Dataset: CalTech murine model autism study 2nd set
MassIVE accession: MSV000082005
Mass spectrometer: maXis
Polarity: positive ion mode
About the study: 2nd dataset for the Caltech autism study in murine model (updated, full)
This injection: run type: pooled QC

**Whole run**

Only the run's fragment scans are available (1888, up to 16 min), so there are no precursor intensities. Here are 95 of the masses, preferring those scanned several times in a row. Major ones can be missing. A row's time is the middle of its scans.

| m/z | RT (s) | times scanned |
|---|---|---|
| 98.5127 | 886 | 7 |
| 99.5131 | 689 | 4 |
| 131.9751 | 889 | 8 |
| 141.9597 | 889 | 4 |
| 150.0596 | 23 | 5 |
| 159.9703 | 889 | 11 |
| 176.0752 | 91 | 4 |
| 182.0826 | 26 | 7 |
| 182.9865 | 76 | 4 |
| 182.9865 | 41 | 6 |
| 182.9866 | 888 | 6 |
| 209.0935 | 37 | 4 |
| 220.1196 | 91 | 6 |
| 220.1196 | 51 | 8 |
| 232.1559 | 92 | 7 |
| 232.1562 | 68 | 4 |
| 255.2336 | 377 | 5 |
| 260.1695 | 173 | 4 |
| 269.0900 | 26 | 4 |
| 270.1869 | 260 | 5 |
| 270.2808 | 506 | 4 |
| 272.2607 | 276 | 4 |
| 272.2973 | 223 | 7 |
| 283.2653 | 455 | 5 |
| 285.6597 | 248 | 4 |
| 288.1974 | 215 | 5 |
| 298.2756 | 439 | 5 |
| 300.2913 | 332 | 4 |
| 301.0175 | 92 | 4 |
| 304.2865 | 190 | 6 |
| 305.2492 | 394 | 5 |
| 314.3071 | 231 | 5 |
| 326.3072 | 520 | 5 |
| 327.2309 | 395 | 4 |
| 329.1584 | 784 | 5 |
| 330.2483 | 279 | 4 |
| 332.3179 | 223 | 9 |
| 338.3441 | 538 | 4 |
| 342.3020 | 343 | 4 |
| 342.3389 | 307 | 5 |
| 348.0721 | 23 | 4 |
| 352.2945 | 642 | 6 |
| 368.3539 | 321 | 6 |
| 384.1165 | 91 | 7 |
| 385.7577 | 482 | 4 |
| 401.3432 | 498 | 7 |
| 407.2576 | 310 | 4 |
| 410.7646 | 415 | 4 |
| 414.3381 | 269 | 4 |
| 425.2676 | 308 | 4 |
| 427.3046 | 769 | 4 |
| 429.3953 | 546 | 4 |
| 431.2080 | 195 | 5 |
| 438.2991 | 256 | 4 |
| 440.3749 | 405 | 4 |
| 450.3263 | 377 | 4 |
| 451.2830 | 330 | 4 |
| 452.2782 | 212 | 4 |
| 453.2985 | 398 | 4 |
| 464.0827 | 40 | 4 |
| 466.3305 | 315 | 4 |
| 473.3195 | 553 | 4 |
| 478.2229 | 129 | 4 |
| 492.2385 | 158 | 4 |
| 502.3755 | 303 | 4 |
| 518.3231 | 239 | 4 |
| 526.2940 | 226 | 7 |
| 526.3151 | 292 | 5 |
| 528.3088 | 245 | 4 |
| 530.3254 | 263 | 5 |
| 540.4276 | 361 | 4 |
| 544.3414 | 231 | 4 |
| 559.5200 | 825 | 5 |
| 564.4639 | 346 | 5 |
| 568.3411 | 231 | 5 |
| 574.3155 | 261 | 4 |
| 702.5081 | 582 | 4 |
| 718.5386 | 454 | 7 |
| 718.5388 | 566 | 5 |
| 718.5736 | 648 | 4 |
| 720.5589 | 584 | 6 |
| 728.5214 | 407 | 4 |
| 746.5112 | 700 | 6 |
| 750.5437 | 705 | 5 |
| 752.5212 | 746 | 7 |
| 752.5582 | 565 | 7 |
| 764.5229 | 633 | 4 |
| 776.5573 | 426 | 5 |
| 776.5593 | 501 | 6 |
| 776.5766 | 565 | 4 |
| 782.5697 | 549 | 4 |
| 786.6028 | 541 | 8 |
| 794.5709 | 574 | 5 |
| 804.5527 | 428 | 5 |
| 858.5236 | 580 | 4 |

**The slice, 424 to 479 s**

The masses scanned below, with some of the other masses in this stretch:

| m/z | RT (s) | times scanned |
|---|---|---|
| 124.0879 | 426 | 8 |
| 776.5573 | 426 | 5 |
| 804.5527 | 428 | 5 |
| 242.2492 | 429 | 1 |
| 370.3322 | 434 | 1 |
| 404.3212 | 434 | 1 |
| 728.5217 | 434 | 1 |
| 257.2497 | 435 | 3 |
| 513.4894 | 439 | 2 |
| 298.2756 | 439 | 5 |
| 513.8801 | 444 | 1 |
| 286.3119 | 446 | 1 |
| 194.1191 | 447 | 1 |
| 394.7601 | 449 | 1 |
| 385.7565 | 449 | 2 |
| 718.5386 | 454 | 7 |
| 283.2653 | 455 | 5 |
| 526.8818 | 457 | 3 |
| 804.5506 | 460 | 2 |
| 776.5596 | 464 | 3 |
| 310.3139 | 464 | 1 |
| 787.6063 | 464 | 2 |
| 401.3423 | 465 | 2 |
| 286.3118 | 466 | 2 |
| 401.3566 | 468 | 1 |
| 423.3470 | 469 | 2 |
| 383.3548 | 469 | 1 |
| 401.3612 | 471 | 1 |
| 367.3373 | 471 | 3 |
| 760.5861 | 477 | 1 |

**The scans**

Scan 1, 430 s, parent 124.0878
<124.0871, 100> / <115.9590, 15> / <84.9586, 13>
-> Best ion formula, uncertain: C6H10N3+.

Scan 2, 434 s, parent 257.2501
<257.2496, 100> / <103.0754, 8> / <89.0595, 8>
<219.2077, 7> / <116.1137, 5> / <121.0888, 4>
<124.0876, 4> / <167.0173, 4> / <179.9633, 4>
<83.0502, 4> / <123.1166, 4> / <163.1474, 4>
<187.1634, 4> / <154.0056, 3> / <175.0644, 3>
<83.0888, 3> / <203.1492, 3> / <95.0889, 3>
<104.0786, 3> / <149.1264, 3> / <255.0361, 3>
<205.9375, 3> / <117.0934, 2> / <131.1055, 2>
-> The ion is C16H33O2+. This scan alone may not settle the call.

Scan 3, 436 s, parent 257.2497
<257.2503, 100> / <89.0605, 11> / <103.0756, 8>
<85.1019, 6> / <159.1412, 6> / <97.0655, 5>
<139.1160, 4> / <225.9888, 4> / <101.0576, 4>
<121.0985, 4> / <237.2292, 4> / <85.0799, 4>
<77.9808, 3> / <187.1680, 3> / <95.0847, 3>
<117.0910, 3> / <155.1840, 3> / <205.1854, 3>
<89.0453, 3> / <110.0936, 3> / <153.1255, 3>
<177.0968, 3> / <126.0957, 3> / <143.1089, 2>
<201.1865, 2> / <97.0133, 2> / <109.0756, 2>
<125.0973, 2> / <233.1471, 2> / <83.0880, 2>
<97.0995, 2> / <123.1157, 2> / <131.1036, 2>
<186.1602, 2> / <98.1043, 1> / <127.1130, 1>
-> Best ion formula, uncertain: C16H33O2+.

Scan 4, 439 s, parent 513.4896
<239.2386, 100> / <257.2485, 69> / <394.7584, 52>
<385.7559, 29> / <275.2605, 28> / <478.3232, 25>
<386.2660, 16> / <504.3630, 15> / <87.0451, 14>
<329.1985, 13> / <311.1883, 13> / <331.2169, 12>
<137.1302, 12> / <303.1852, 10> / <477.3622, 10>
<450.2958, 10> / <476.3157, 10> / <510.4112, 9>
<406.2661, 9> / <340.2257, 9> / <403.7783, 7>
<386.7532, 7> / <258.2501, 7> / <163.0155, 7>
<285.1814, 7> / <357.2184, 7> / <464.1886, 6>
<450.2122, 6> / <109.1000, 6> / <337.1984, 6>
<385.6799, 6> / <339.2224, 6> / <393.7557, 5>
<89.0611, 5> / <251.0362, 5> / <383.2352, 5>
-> Best ion formula, uncertain: C32H65O4+. Much of the strong signal is not assigned to this ion.

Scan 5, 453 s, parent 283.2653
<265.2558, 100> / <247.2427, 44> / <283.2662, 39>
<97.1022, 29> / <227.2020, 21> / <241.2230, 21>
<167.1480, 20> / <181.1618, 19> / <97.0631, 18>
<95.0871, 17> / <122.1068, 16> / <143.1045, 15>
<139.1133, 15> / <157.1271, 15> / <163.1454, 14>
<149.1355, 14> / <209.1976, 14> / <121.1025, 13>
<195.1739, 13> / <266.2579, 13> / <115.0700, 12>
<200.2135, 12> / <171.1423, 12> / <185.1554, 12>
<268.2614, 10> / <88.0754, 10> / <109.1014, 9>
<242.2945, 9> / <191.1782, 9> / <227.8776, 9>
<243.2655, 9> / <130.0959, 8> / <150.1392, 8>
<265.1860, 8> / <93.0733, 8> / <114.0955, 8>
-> Tentatively the lipid FA 18:1 (C18H34O2, [M+H]+). Estimated probability 0.54.
Peak formulas, by exact mass: 95.0871 C7H11+; 97.1022 C7H13+; 109.1014 C8H13+; 121.1025 C9H13+; 139.1133 C9H15O+; 181.1618 C12H21O+; 185.1554 C11H21O2+ (C7H14 lost); 195.1739 C13H23O+ (C5H12O lost); 227.2020 C14H27O2+ (C4H8 lost); 247.2427 C18H31+ (2 H2O lost); 265.2558 C18H33O+ (H2O lost); 283.2662 precursor

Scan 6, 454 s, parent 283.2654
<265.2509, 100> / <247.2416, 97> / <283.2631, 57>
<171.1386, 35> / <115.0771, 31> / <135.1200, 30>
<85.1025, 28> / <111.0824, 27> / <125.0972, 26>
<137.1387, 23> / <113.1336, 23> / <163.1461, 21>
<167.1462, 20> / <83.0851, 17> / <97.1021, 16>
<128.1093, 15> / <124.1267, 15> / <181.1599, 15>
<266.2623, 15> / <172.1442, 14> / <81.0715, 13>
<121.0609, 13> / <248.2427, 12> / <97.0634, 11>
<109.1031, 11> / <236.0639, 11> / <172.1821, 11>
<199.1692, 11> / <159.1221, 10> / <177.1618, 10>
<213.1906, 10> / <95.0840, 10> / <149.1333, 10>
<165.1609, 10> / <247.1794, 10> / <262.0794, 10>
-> The ion is C18H35O2+. Estimated probability 0.98.
Peak formulas, by exact mass: 81.0715 C6H9+; 83.0851 C6H11+; 85.1025 C6H13+; 97.1021 C7H13+; 109.1031 C8H13+; 111.0824 C7H11O+; 113.1336 C8H17+; 115.0771 C6H11O2+; 125.0972 C8H13O+; 149.1333 C11H17+; 171.1386 C10H19O2+; 181.1599 C12H21O+; 199.1692 C12H23O2+ (C6H12 lost); 247.2416 C18H31+ (2 H2O lost); 283.2631 precursor
Chance of each structure for C18H34O2 [M+H]+: 5-tetradecyloxolan-2-one, CCCCCCCCCCCCCCC1CCC(=O)O1 (0.25); 6-tridecyloxan-2-one, CCCCCCCCCCCCCC1CCCC(=O)O1 (0.03); other (0.72)

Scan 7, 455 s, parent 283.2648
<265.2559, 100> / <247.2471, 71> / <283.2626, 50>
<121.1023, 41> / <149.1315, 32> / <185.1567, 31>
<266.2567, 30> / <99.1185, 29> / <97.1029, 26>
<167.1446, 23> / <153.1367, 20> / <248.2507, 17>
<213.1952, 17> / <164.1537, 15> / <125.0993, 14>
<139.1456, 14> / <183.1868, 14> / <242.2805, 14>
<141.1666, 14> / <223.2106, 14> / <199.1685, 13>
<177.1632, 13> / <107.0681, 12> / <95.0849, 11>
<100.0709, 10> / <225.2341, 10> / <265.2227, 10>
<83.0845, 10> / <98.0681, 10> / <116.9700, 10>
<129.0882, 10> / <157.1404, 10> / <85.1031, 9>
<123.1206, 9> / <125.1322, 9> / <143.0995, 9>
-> The ion is C18H35O2+.

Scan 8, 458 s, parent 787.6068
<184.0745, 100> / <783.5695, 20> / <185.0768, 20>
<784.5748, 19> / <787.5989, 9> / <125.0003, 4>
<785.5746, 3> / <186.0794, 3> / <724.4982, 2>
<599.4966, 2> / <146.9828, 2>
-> The ion is C44H85NO8P+. Estimated probability 0.97. Class: Glycerophospholipids. The selected precursor is its M+1 isotope peak.

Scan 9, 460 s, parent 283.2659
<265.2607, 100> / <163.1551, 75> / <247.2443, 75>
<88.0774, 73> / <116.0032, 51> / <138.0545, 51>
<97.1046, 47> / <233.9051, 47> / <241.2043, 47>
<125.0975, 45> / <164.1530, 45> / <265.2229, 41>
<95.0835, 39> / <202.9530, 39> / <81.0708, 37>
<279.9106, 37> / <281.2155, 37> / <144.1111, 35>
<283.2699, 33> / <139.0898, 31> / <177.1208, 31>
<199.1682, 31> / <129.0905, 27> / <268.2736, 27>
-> The ion is C18H35O2+. This scan alone may not settle the call. Much of the strong signal is not assigned to this ion.

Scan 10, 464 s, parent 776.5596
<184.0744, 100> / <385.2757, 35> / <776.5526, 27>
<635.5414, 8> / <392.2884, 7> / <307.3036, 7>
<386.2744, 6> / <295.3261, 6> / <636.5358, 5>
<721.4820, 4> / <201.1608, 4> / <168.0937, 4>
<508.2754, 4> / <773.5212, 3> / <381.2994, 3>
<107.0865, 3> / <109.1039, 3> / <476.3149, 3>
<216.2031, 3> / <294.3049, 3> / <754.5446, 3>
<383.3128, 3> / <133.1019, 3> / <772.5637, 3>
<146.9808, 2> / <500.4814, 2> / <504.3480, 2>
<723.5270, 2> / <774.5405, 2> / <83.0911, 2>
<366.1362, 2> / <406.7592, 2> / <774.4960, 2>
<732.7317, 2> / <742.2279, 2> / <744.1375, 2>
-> Best ion formula, uncertain: C45H79NO7P+. Estimated probability 0.88. Class: Glycerophospholipids.
Peak formulas, by exact mass: 184.0744 C5H15NO4P+; 307.3036 C21H39O+; 386.2744 C24H36NO3+

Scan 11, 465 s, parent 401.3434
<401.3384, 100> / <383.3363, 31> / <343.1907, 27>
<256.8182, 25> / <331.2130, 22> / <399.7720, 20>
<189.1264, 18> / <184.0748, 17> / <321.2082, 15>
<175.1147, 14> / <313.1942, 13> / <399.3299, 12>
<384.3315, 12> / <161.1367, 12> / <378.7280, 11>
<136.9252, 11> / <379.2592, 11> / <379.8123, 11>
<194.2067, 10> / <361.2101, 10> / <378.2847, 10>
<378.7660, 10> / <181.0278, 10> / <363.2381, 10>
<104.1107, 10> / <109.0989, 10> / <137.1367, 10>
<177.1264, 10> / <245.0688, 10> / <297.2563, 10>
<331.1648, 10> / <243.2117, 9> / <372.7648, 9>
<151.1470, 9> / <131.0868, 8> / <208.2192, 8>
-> Mass differences fit H2O to 383.3363. By mass alone: 131.0868 C10H11+. No formula scored well. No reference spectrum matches.

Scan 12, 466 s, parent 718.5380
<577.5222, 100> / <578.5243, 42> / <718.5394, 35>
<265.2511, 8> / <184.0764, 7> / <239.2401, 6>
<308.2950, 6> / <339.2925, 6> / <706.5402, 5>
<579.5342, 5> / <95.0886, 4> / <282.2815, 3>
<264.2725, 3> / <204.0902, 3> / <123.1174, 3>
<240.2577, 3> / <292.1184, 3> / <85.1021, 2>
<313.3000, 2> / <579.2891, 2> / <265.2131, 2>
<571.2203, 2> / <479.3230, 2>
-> The ion is C39H77NO8P+. Estimated probability 1.00. Class: Glycerophospholipids.
Peak formulas, by exact mass: 239.2401 C16H31O+; 265.2511 C18H33O+; 308.2950 C20H38NO+; 339.2925 C21H39O3+; 577.5222 C37H69O4+; 718.5394 precursor

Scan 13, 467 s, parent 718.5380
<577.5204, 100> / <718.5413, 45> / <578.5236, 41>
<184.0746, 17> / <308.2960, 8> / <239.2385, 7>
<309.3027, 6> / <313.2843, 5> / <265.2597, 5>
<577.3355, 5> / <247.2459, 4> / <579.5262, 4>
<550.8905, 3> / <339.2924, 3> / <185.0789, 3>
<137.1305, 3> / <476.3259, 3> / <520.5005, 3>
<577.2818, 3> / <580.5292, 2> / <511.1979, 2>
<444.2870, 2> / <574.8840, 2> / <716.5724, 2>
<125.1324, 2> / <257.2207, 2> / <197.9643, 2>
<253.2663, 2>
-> The ion is C39H77NO8P+. Estimated probability 1.00. Class: Glycerophospholipids.
Peak formulas, by exact mass: 184.0746 C5H15NO4P+; 239.2385 C16H31O+; 247.2459 C18H31+; 308.2960 C20H38NO+; 577.5204 C37H69O4+; 718.5413 precursor

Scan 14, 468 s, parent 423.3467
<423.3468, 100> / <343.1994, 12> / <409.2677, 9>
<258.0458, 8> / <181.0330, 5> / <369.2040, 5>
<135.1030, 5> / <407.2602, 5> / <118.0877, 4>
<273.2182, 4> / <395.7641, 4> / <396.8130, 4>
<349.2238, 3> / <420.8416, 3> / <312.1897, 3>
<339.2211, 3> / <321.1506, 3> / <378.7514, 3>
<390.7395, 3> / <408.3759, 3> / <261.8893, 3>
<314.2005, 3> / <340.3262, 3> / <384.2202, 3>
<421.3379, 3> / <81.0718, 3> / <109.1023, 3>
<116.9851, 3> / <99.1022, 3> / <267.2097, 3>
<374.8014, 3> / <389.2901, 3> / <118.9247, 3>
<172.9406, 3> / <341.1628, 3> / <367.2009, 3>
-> By mass alone: 118.0877 C5H12NO2+, 109.1023 C8H13+, 81.0718 C6H9+. No formula scored well. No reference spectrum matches.

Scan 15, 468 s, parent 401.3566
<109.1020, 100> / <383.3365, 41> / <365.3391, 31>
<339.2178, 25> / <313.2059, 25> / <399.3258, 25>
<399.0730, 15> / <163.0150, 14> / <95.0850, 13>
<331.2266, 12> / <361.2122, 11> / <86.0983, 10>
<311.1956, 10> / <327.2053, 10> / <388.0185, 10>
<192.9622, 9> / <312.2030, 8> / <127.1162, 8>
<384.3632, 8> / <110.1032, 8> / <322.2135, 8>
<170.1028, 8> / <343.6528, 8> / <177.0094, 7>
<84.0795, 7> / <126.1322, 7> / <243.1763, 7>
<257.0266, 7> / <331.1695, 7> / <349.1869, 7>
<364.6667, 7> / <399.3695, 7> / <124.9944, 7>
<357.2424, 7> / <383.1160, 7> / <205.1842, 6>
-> Mass differences fit 2 H2O to 365.3391. By mass alone: 86.0983 C5H12N+, 84.0795 C5H10N+. No formula scored well. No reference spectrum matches.

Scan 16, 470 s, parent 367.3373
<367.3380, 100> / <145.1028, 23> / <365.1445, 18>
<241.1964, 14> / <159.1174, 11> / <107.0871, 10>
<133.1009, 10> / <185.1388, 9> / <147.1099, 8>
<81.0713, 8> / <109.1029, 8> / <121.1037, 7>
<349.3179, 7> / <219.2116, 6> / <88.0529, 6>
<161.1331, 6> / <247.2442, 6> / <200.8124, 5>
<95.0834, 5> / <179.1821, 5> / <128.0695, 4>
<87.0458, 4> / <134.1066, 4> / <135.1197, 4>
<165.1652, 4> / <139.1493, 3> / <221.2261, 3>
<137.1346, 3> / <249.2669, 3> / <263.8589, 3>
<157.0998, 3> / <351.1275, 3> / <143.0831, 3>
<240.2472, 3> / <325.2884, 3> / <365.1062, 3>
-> Best ion formula, uncertain: C27H43+. Estimated probability 0.86. Class: Steroids and steroid derivatives.
Peak formulas, by exact mass: 81.0713 C6H9+; 107.0871 C8H11+; 109.1029 C8H13+; 121.1037 C9H13+; 133.1009 C10H13+; 137.1346 C10H17+; 139.1493 C10H19+; 145.1028 C11H13+; 159.1174 C12H15+; 161.1331 C12H17+; 165.1652 C12H21+; 179.1821 C13H23+; 219.2116 C16H27+; 221.2261 C16H29+; 241.1964 C18H25+; 247.2442 C18H31+; 325.2884 C24H37+ (C3H6 lost); 367.3380 precursor
Chance of each structure: 4beta-hydroxy-cholesterol (LMST01010014), CC(C)CCCC(C)C1CCC2C3CC=C4C(O)C(O)CCC4(C)C3CCC12C as [M+H-2H2O]+ (0.07); CC(C)CCCC(C)C1CCC2C3=CC=C4C=CCCC4(C)C3CCC21C as [M+H]+ (0.04); 25-Hydroxycholesterol, CC(CCCC(C)(C)O)C1CCC2C3CC=C4CC(O)CCC4(C)C3CCC12C as [M+H-2H2O]+ (0.04); cholest-5-ene-3beta,24-diol, CC(C)C(O)CCC(C)C1CCC2C3CC=C4CC(O)CCC4(C)C3CCC12C as [M+H-2H2O]+ (0.03); other (0.82)

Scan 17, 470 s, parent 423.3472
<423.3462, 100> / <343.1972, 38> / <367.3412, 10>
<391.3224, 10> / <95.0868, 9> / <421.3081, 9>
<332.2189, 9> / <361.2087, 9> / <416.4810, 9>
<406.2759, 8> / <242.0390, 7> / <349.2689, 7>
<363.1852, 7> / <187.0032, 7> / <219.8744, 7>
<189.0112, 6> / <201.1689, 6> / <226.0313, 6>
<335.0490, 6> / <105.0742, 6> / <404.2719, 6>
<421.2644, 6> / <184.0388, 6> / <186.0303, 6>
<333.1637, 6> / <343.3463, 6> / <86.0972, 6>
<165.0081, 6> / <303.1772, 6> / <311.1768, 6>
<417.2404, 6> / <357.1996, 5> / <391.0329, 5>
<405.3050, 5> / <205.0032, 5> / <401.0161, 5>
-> Mass differences fit CH4O to 391.3224. By mass alone: 95.0868 C7H11+, 86.0972 C5H12N+. Often a marker: 86.0972 (leucine or isoleucine immonium); isomers are possible. No formula scored well. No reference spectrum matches.

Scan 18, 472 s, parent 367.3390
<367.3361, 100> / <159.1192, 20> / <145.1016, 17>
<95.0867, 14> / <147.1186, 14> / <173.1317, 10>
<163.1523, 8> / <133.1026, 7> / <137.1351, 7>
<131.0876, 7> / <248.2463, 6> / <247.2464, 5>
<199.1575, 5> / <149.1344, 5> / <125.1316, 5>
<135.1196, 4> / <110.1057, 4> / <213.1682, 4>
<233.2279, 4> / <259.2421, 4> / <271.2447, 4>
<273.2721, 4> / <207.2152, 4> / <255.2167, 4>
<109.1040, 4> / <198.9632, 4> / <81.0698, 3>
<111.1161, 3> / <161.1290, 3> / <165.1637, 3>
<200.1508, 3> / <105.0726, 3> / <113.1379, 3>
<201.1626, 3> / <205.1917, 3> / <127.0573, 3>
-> Best ion formula, uncertain: C27H43+. Estimated probability 0.68.
Peak formulas, by exact mass: 81.0698 C6H9+; 95.0867 C7H11+; 111.1161 C8H15+; 125.1316 C9H17+; 131.0876 C10H11+; 133.1026 C10H13+; 137.1351 C10H17+; 145.1016 C11H13+; 147.1186 C11H15+; 149.1344 C11H17+; 159.1192 C12H15+; 165.1637 C12H21+; 173.1317 C13H17+; 201.1626 C15H21+; 233.2279 C17H29+; 259.2421 C19H31+; 271.2447 C20H31+ (C7H12 lost); 367.3361 precursor
Chance of each structure for C27H46O2 [M+H-2H2O]+: 22R-hydroxycholesterol (LMST01010086), CC(C)CCC(O)C(C)C1CCC2C3CC=C4CC(O)CCC4(C)C3CCC12C (0.22); other (0.78)

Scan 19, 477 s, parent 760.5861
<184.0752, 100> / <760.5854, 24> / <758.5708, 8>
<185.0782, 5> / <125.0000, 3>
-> [M+H]+ of PC 34:1, C42H82NO8P (rule-based lipid annotation). Sum composition; the individual chains are not resolved.

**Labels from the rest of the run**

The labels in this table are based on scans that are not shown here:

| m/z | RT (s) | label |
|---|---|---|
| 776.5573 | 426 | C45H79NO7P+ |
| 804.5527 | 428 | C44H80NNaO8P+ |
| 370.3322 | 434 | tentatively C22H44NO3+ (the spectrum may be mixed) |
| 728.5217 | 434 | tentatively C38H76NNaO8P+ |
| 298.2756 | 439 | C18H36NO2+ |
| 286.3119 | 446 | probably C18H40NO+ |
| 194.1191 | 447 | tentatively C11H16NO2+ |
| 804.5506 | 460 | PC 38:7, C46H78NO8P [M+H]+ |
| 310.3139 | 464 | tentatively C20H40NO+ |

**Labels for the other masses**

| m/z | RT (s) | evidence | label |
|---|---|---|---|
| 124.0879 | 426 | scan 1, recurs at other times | tentatively C6H10N3+ (perhaps background, or a peak's tail) |
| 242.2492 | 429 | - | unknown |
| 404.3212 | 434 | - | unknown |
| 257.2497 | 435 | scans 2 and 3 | probably C16H33O2+ |
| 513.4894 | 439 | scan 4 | tentatively C32H65O4+ (the spectrum may be mixed) |
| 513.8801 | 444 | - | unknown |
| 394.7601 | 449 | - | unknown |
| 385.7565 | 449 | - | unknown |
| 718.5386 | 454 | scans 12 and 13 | C39H77NO8P+ |
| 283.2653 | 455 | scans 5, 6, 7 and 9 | tentatively FA 18:1, C18H34O2 [M+H]+ |
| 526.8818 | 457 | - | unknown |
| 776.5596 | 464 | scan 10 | tentatively C45H79NO7P+ |
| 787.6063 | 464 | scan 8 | perhaps an isotope peak of C44H85NO8P+ |
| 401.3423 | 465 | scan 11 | unknown |
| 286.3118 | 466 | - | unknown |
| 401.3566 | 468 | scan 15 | unknown |
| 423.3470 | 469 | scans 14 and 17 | unknown |
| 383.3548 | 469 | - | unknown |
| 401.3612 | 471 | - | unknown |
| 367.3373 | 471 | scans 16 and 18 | tentatively C27H43+ |
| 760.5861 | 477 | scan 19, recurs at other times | PC 34:1, C42H82NO8P [M+H]+ (perhaps background, or a peak's tail) |